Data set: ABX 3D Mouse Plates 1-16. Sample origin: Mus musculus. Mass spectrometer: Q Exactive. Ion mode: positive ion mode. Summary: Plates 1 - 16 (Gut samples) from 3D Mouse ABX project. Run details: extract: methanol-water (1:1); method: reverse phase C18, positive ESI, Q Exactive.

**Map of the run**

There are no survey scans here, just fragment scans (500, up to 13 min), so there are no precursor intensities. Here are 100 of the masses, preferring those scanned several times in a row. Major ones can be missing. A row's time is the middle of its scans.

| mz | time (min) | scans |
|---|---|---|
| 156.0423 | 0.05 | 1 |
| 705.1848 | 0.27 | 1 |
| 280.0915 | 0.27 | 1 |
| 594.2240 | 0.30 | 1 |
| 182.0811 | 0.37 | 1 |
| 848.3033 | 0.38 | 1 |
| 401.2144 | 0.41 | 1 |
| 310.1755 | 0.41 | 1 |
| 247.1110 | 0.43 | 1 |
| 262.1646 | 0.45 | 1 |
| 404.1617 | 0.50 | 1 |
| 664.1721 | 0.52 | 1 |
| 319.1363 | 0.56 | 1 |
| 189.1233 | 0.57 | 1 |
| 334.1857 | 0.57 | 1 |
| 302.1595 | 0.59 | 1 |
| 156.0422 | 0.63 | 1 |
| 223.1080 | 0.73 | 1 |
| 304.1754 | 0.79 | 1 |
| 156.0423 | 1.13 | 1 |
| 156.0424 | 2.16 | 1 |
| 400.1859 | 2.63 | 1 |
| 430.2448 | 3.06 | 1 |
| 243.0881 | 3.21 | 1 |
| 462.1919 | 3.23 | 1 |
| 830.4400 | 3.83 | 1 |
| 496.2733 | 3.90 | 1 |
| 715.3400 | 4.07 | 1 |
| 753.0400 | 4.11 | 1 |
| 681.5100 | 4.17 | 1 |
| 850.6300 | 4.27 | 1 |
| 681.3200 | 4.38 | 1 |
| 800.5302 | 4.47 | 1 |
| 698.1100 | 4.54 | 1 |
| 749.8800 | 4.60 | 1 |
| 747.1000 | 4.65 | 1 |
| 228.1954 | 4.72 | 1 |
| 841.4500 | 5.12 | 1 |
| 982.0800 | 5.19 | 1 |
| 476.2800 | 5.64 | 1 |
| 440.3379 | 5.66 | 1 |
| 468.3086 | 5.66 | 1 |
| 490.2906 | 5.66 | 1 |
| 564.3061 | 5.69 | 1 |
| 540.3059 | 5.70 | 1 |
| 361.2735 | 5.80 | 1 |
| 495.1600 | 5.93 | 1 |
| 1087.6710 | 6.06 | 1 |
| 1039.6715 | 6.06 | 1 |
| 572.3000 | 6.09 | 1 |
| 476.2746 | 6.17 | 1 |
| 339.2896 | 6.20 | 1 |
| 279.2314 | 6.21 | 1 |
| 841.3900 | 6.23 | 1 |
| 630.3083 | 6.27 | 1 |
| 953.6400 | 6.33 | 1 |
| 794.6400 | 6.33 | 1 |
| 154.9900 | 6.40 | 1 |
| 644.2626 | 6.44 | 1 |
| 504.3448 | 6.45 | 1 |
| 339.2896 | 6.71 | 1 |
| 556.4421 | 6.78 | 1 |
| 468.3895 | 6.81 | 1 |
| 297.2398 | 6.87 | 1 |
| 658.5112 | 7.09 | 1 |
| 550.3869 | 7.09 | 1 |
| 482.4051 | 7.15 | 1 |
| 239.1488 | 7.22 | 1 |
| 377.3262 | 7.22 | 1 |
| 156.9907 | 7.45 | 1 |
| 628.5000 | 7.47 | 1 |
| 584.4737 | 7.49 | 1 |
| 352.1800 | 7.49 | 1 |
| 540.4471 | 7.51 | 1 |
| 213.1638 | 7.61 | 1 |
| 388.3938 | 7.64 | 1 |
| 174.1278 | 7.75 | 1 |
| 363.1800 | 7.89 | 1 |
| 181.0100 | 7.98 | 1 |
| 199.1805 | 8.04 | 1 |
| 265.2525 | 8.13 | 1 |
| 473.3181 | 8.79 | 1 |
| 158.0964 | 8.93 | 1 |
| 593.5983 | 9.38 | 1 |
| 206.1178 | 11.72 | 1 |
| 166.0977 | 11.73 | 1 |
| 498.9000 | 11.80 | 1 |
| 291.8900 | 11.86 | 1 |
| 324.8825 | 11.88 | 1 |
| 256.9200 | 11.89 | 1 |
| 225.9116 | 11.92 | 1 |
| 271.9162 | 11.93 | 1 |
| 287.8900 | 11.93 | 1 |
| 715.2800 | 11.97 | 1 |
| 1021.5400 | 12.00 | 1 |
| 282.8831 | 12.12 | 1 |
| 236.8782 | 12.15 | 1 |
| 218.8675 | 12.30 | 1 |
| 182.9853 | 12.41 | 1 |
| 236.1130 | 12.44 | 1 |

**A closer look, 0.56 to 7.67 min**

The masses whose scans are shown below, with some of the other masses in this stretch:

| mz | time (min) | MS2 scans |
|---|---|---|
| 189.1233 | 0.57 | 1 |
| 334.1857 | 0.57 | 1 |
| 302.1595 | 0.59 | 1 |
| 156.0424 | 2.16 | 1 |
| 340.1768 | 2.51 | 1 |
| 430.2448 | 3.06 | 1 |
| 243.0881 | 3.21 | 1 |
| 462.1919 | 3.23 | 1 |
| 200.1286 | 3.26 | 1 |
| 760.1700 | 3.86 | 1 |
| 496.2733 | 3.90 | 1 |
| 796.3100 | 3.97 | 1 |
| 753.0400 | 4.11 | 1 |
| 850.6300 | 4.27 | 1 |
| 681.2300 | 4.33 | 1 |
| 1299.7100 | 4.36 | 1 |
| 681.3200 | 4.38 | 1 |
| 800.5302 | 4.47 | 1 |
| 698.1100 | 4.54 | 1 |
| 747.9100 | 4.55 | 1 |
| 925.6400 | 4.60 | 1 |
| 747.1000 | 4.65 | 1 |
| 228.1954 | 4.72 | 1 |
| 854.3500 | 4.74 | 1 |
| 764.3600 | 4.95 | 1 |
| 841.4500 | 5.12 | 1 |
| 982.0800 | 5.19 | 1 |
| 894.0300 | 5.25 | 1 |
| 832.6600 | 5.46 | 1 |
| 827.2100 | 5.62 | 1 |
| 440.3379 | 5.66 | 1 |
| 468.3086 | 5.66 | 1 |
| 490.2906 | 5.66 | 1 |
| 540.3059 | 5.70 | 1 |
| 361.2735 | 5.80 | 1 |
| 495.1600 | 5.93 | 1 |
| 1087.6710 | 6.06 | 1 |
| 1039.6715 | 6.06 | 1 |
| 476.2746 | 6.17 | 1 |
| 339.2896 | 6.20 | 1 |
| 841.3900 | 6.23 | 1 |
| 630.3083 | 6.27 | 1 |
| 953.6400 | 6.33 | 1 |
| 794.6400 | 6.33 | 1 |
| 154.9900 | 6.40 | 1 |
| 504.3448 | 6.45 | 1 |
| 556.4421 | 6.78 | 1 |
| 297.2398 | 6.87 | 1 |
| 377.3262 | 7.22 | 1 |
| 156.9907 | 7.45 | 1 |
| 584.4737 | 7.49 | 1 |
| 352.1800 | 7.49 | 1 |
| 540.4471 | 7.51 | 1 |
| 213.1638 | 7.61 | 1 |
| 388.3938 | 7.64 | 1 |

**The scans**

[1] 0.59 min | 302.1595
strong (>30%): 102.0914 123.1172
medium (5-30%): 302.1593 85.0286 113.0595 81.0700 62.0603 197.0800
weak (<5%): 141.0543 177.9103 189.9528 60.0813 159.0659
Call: Composition C14H24NO6+; not identified further. Class: Fatty Acyls.
Assigned peaks: 302.1593 precursor | 197.0800 C10H13O4+ | 141.0543 C7H9O3+ | 123.1172 C9H15+ | 113.0595 C6H9O2+ | 102.0914 C5H12NO+ | 85.0286 C4H5O2+ | 81.0700 C6H9+ | 62.0603 C2H8NO+

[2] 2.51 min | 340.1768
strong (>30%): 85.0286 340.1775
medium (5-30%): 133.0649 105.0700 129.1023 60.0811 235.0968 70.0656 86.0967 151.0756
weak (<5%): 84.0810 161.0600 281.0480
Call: Composition C17H26NO6+; not identified further. Class: Fatty Acyls.
Assigned peaks: 340.1775 precursor | 235.0968 C13H15O4+ | 151.0756 C9H11O2+ | 133.0649 C9H9O+ | 105.0700 C8H9+ | 86.0967 C5H12N+ | 85.0286 C4H5O2+ | 70.0656 C4H8N+ | 60.0811 C3H10N+

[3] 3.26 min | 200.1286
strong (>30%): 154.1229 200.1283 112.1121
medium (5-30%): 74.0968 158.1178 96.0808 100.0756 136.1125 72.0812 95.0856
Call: C10H18NO3+; most likely C10H17NO3 as [M+H]+. No structure assigned.
Assigned peaks: 200.1283 precursor | 158.1178 C8H16NO2+ loss of C2H2O | 154.1229 C9H16NO+ loss of CH2O2 | 136.1125 C9H14N+ loss of CH2O2 + H2O | 112.1121 C7H14N+ loss of C3H4O3 | 100.0756 C5H10NO+ | 96.0808 C6H10N+ | 95.0856 C7H11+ | 74.0968 C4H12N+ | 72.0812 C4H10N+
Candidates for C10H17NO3 [M+H]+, with the chance of each: CC(=O)CC(C)=NC(C(=O)O)C(C)C (in silico) (15%) | something else (85%)

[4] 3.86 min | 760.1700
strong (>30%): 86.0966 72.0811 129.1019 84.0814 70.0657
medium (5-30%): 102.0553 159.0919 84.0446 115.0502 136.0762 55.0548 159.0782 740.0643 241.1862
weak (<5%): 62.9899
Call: Fragments with one fitting formula: 159.0919 C10H11N2+, 136.0762 C8H10NO+, 115.0502 C4H7N2O2+, 102.0553 C4H8NO2+, 86.0966 C5H12N+, 84.0814 C5H10N+, 84.0446 C4H6NO+, 72.0811 C4H10N+, 70.0657 C4H8N+, 55.0548 C4H7+. Often a marker: 159.0919 (tryptophan immonium), 86.0966 (leucine or isoleucine immonium), 84.0814 (lysine or pipecolate immonium); isomers are possible.

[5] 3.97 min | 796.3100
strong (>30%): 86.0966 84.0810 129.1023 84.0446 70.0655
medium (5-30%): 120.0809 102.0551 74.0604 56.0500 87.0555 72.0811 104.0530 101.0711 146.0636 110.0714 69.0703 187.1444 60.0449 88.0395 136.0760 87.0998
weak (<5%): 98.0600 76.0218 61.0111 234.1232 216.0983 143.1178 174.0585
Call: Fragments with one fitting formula: 136.0760 C8H10NO+, 129.1023 C6H13N2O+, 120.0809 C8H10N+, 110.0714 C5H8N3+, 102.0551 C4H8NO2+, 101.0711 C4H9N2O+, 88.0395 C3H6NO2+, 87.0555 C3H7N2O+, 86.0966 C5H12N+, 84.0810 C5H10N+, 84.0446 C4H6NO+, 74.0604 C3H8NO+, 72.0811 C4H10N+, 70.0655 C4H8N+, 69.0703 C5H9+, 60.0449 C2H6NO+, 56.0500 C3H6N+. Often a marker: 120.0809 (phenylalanine immonium), 86.0966 (leucine or isoleucine immonium), 84.0810 (lysine or pipecolate immonium); isomers are possible.

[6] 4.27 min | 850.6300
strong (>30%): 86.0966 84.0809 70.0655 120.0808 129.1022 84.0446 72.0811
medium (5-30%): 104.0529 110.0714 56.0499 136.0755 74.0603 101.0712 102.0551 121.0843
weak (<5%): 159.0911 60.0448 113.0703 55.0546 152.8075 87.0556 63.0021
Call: Fragments with one fitting formula: 129.1022 C6H13N2O+, 120.0808 C8H10N+, 110.0714 C5H8N3+, 102.0551 C4H8NO2+, 101.0712 C4H9N2O+, 86.0966 C5H12N+, 84.0809 C5H10N+, 84.0446 C4H6NO+, 74.0603 C3H8NO+, 72.0811 C4H10N+, 70.0655 C4H8N+, 56.0499 C3H6N+. Often a marker: 120.0808 (phenylalanine immonium), 110.0714 (histidine immonium), 86.0966 (leucine or isoleucine immonium); isomers are possible.

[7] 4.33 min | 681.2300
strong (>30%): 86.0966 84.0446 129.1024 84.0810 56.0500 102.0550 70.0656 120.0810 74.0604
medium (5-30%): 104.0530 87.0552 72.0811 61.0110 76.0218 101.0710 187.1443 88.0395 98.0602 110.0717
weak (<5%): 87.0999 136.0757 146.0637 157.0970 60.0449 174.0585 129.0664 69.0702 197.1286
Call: Formula only (level 4): C26H40N4O15S, [M+H]+.
Assigned peaks: 187.1443 C9H19N2O2+ | 157.0970 C7H13N2O2+ | 146.0637 C6H12NOS+ | 136.0757 C8H10NO+ | 129.1024 C6H13N2O+ | 120.0810 C8H10N+ | 110.0717 C5H8N3+ | 104.0530 C4H10NS+ | 102.0550 C4H8NO2+ | 101.0710 C4H9N2O+ | 98.0602 C5H8NO+ | 88.0395 C3H6NO2+ | 87.0552 C3H7N2O+ | 86.0966 C5H12N+ | 84.0810 C5H10N+ | 84.0446 C4H6NO+ | 76.0218 C2H6NS+ | 74.0604 C3H8NO+ | 72.0811 C4H10N+ | 70.0656 C4H8N+ | 61.0110 C2H5S+ | 60.0449 C2H6NO+ | 56.0500 C3H6N+

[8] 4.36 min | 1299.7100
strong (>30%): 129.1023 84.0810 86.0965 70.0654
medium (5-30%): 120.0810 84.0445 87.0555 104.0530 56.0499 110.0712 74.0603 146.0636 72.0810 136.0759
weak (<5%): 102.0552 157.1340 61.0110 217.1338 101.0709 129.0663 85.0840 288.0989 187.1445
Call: Fragments with one fitting formula: 136.0759 C8H10NO+, 129.1023 C6H13N2O+, 120.0810 C8H10N+, 110.0712 C5H8N3+, 87.0555 C3H7N2O+, 86.0965 C5H12N+, 84.0810 C5H10N+, 84.0445 C4H6NO+, 74.0603 C3H8NO+, 72.0810 C4H10N+, 70.0654 C4H8N+, 56.0499 C3H6N+. Often a marker: 120.0810 (phenylalanine immonium), 86.0965 (leucine or isoleucine immonium), 84.0810 (lysine or pipecolate immonium); isomers are possible.

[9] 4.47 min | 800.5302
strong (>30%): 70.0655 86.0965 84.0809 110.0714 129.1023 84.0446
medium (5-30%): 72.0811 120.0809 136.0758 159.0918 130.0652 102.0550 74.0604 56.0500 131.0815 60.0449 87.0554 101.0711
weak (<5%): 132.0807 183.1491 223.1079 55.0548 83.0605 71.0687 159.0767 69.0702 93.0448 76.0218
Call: Fragments with one fitting formula: 159.0918 C10H11N2+, 136.0758 C8H10NO+, 131.0815 C5H11N2O2+, 130.0652 C9H8N+, 129.1023 C6H13N2O+, 120.0809 C8H10N+, 110.0714 C5H8N3+, 102.0550 C4H8NO2+, 101.0711 C4H9N2O+, 87.0554 C3H7N2O+, 86.0965 C5H12N+, 84.0809 C5H10N+, 84.0446 C4H6NO+, 74.0604 C3H8NO+, 72.0811 C4H10N+, 70.0655 C4H8N+, 60.0449 C2H6NO+, 56.0500 C3H6N+. Often a marker: 159.0918 (tryptophan immonium), 136.0758 (tyrosine immonium), 120.0809 (phenylalanine immonium); isomers are possible.

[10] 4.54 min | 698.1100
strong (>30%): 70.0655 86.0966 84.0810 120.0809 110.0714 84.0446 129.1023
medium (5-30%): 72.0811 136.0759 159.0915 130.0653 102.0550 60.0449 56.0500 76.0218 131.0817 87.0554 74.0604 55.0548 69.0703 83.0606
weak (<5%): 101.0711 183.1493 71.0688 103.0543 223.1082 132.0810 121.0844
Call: Candidate ion formulas, none certain: C30H24N3O17+, score 0.57. If right, neutral C30H23N3O17, [M+H]+. Assuming C30H24N3O17+: assigned ions: 159.0915 C10H11N2+, 136.0759 C8H10NO+, 131.0817 C5H11N2O2+, 130.0653 C9H8N+, 120.0809 C8H10N+, 110.0714 C5H8N3+, 103.0543 C8H7+, 102.0550 C4H8NO2+, 101.0711 C4H9N2O+, 87.0554 C3H7N2O+, 84.0810 C5H10N+, 84.0446 C4H6NO+, 83.0606 C4H7N2+, 74.0604 C3H8NO+, 72.0811 C4H10N+, 70.0655 C4H8N+, 69.0703 C5H9+, 60.0449 C2H6NO+, 56.0500 C3H6N+, 55.0548 C4H7+.

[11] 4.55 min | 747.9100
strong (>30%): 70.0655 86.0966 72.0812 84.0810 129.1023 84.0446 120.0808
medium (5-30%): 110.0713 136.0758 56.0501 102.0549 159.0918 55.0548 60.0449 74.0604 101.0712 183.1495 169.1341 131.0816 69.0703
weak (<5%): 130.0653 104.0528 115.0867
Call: Fragments with one fitting formula: 169.1341 C9H17N2O+, 159.0918 C10H11N2+, 136.0758 C8H10NO+, 131.0816 C5H11N2O2+, 129.1023 C6H13N2O+, 120.0808 C8H10N+, 110.0713 C5H8N3+, 102.0549 C4H8NO2+, 101.0712 C4H9N2O+, 86.0966 C5H12N+, 84.0810 C5H10N+, 84.0446 C4H6NO+, 74.0604 C3H8NO+, 72.0812 C4H10N+, 70.0655 C4H8N+, 69.0703 C5H9+, 60.0449 C2H6NO+, 56.0501 C3H6N+, 55.0548 C4H7+. Often a marker: 136.0758 (tyrosine immonium), 120.0808 (phenylalanine immonium), 110.0713 (histidine immonium); isomers are possible.

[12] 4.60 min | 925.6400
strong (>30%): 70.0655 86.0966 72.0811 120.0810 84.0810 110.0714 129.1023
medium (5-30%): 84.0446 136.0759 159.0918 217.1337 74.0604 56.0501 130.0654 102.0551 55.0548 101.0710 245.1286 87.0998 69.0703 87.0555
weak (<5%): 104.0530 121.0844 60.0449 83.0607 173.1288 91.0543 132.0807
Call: Fragments with one fitting formula: 159.0918 C10H11N2+, 136.0759 C8H10NO+, 130.0654 C9H8N+, 129.1023 C6H13N2O+, 120.0810 C8H10N+, 110.0714 C5H8N3+, 102.0551 C4H8NO2+, 101.0710 C4H9N2O+, 87.0555 C3H7N2O+, 86.0966 C5H12N+, 84.0810 C5H10N+, 84.0446 C4H6NO+, 74.0604 C3H8NO+, 72.0811 C4H10N+, 70.0655 C4H8N+, 69.0703 C5H9+, 56.0501 C3H6N+, 55.0548 C4H7+. Often a marker: 159.0918 (tryptophan immonium), 136.0759 (tyrosine immonium), 120.0810 (phenylalanine immonium); isomers are possible.

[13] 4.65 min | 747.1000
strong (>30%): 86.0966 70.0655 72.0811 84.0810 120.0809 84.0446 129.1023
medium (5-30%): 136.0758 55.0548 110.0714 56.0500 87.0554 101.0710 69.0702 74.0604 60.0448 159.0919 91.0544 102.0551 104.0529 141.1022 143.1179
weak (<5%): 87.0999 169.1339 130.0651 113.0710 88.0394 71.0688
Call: Candidate ion formulas, none certain: C27H27N2O23+, score 0.09. Fragments with one fitting formula: 159.0919 C10H11N2+, 143.1179 C7H15N2O+, 136.0758 C8H10NO+, 129.1023 C6H13N2O+, 120.0809 C8H10N+, 110.0714 C5H8N3+, 102.0551 C4H8NO2+, 101.0710 C4H9N2O+, 91.0544 C7H7+, 87.0554 C3H7N2O+, 86.0966 C5H12N+, 84.0810 C5H10N+, 84.0446 C4H6NO+, 74.0604 C3H8NO+, 72.0811 C4H10N+, 70.0655 C4H8N+, 69.0702 C5H9+, 60.0448 C2H6NO+, 56.0500 C3H6N+, 55.0548 C4H7+. Often a marker: 136.0758 (tyrosine immonium), 120.0809 (phenylalanine immonium), 86.0966 (leucine or isoleucine immonium); isomers are possible.

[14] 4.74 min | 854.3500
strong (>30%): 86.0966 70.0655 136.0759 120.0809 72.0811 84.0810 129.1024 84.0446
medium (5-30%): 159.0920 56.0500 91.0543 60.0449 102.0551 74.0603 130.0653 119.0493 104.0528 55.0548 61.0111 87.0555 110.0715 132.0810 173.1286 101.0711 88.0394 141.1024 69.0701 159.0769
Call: Fragments with one fitting formula: 173.1286 C8H17N2O2+, 159.0920 C10H11N2+, 159.0769 C6H11N2O3+, 141.1024 C7H13N2O+, 136.0759 C8H10NO+, 132.0810 C9H10N+, 130.0653 C9H8N+, 129.1024 C6H13N2O+, 120.0809 C8H10N+, 102.0551 C4H8NO2+, 101.0711 C4H9N2O+, 91.0543 C7H7+, 88.0394 C3H6NO2+, 87.0555 C3H7N2O+, 86.0966 C5H12N+, 84.0810 C5H10N+, 84.0446 C4H6NO+, 74.0603 C3H8NO+, 72.0811 C4H10N+, 70.0655 C4H8N+, 69.0701 C5H9+, 60.0449 C2H6NO+, 56.0500 C3H6N+, 55.0548 C4H7+. Often a marker: 159.0920 (tryptophan immonium), 136.0759 (tyrosine immonium), 120.0809 (phenylalanine immonium); isomers are possible.

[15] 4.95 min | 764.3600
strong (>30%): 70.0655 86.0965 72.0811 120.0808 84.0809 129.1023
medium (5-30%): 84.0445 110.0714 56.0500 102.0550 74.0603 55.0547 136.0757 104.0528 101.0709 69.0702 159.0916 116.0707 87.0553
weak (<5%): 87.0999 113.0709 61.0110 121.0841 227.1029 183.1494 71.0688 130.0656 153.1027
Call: Fragments with one fitting formula: 159.0916 C10H11N2+, 136.0757 C8H10NO+, 129.1023 C6H13N2O+, 120.0808 C8H10N+, 116.0707 C5H10NO2+, 110.0714 C5H8N3+, 102.0550 C4H8NO2+, 101.0709 C4H9N2O+, 87.0553 C3H7N2O+, 86.0965 C5H12N+, 84.0809 C5H10N+, 84.0445 C4H6NO+, 74.0603 C3H8NO+, 72.0811 C4H10N+, 70.0655 C4H8N+, 69.0702 C5H9+, 56.0500 C3H6N+, 55.0547 C4H7+. Often a marker: 120.0808 (phenylalanine immonium), 110.0714 (histidine immonium), 86.0965 (leucine or isoleucine immonium); isomers are possible.

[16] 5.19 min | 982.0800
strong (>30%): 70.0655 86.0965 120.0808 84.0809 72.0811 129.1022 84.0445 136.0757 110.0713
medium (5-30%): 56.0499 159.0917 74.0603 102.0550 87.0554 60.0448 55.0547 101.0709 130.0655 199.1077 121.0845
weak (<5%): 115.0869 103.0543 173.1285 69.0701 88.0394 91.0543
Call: Fragments with one fitting formula: 159.0917 C10H11N2+, 136.0757 C8H10NO+, 130.0655 C9H8N+, 129.1022 C6H13N2O+, 120.0808 C8H10N+, 110.0713 C5H8N3+, 102.0550 C4H8NO2+, 101.0709 C4H9N2O+, 87.0554 C3H7N2O+, 86.0965 C5H12N+, 84.0809 C5H10N+, 84.0445 C4H6NO+, 74.0603 C3H8NO+, 72.0811 C4H10N+, 70.0655 C4H8N+, 60.0448 C2H6NO+, 56.0499 C3H6N+, 55.0547 C4H7+. Often a marker: 136.0757 (tyrosine immonium), 120.0808 (phenylalanine immonium), 110.0713 (histidine immonium); isomers are possible.

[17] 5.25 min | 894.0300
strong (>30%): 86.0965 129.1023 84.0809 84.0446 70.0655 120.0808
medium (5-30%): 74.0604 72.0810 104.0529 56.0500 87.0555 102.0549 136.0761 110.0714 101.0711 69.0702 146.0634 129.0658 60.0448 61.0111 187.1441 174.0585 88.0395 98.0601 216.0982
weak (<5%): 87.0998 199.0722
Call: Fragments with one fitting formula: 136.0761 C8H10NO+, 129.1023 C6H13N2O+, 129.0658 C5H9N2O2+, 120.0808 C8H10N+, 110.0714 C5H8N3+, 102.0549 C4H8NO2+, 101.0711 C4H9N2O+, 98.0601 C5H8NO+, 88.0395 C3H6NO2+, 87.0555 C3H7N2O+, 86.0965 C5H12N+, 84.0809 C5H10N+, 84.0446 C4H6NO+, 74.0604 C3H8NO+, 72.0810 C4H10N+, 70.0655 C4H8N+, 69.0702 C5H9+, 60.0448 C2H6NO+, 56.0500 C3H6N+. Often a marker: 120.0808 (phenylalanine immonium), 86.0965 (leucine or isoleucine immonium), 84.0809 (lysine or pipecolate immonium); isomers are possible.

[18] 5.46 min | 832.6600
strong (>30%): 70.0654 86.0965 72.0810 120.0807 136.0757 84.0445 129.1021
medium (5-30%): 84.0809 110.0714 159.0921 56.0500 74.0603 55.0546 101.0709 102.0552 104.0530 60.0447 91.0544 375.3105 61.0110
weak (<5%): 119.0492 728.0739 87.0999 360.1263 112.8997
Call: Fragments with one fitting formula: 159.0921 C10H11N2+, 136.0757 C8H10NO+, 120.0807 C8H10N+, 110.0714 C5H8N3+, 102.0552 C4H8NO2+, 101.0709 C4H9N2O+, 91.0544 C7H7+, 86.0965 C5H12N+, 84.0809 C5H10N+, 84.0445 C4H6NO+, 74.0603 C3H8NO+, 72.0810 C4H10N+, 70.0654 C4H8N+, 60.0447 C2H6NO+, 56.0500 C3H6N+, 55.0546 C4H7+. Often a marker: 159.0921 (tryptophan immonium), 136.0757 (tyrosine immonium), 120.0807 (phenylalanine immonium); isomers are possible.

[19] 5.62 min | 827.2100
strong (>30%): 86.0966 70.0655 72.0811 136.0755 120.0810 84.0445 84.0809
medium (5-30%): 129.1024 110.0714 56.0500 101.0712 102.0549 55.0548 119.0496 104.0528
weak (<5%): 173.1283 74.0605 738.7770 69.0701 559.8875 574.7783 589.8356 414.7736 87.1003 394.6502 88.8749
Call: Fragments with one fitting formula: 129.1024 C6H13N2O+, 120.0810 C8H10N+, 110.0714 C5H8N3+, 102.0549 C4H8NO2+, 101.0712 C4H9N2O+, 86.0966 C5H12N+, 84.0809 C5H10N+, 84.0445 C4H6NO+, 72.0811 C4H10N+, 70.0655 C4H8N+, 56.0500 C3H6N+, 55.0548 C4H7+. Often a marker: 120.0810 (phenylalanine immonium), 110.0714 (histidine immonium), 86.0966 (leucine or isoleucine immonium); isomers are possible.

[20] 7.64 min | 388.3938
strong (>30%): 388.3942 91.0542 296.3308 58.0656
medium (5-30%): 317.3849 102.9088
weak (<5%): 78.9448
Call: Composition C27H50N+; not identified further.
Assigned peaks: 388.3942 precursor | 296.3308 C20H42N+ loss of C7H8 | 91.0542 C7H7+ | 58.0656 C3H8N+

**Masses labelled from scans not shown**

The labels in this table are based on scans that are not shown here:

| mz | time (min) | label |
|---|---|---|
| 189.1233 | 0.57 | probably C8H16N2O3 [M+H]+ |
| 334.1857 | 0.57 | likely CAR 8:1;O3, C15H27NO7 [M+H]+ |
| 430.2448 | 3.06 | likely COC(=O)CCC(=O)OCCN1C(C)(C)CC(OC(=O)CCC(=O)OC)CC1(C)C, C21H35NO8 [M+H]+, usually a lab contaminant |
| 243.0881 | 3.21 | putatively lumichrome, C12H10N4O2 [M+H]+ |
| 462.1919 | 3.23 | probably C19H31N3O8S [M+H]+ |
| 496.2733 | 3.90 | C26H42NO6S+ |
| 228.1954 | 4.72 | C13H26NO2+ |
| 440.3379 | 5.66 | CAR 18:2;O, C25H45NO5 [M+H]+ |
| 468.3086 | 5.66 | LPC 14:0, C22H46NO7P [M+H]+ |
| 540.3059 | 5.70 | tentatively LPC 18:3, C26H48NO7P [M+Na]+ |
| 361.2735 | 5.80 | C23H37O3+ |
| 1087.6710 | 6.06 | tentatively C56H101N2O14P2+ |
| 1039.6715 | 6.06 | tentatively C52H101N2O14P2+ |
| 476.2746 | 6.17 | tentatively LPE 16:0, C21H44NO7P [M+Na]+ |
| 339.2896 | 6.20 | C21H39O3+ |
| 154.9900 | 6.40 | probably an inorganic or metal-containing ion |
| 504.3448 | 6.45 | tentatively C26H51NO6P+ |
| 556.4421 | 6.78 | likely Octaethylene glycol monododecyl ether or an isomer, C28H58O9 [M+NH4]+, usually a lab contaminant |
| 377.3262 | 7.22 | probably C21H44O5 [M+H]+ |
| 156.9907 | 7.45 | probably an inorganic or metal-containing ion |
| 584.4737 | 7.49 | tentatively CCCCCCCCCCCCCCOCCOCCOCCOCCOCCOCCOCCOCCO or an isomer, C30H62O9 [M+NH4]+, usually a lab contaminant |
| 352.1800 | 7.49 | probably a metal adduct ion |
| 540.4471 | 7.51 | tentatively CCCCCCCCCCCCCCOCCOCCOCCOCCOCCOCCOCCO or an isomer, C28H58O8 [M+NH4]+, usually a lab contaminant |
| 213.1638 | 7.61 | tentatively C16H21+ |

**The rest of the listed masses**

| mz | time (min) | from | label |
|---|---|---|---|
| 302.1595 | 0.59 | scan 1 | C14H24NO6+ |
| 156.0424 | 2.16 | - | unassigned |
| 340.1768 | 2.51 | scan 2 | C17H26NO6+ |
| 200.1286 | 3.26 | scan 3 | probably C10H17NO3 [M+H]+ |
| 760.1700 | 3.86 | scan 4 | unassigned |
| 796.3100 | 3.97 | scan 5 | unassigned |
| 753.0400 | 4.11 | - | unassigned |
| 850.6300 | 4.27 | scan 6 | unassigned |
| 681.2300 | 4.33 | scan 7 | probably C26H40N4O15S [M+H]+ |
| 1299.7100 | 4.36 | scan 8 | unassigned |
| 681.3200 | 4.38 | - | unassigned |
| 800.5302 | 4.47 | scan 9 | unassigned |
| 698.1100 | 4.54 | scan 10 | unassigned |
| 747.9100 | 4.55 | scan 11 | unassigned |
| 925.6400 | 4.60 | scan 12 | unassigned |
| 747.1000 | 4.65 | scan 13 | unassigned |
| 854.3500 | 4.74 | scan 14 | unassigned |
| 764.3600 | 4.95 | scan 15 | unassigned |
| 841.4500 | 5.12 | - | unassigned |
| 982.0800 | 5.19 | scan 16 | unassigned |
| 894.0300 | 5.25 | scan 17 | unassigned |
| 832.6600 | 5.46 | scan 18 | unassigned |
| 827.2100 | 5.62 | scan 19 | unassigned |
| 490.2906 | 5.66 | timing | probably [M+Na]+ of the molecule that gives 468.3086 (LPC 14:0) |
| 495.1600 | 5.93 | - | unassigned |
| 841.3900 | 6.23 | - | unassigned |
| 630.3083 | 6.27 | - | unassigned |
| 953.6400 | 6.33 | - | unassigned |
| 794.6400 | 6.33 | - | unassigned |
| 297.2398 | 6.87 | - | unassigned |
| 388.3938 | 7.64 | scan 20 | C27H50N+ |

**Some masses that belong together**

- At 5.66 min, 2 masses probably come from one molecule, LPC 14:0 (C22H46NO7P): 468.3086 [M+H]+ and 490.2906 [M+Na]+.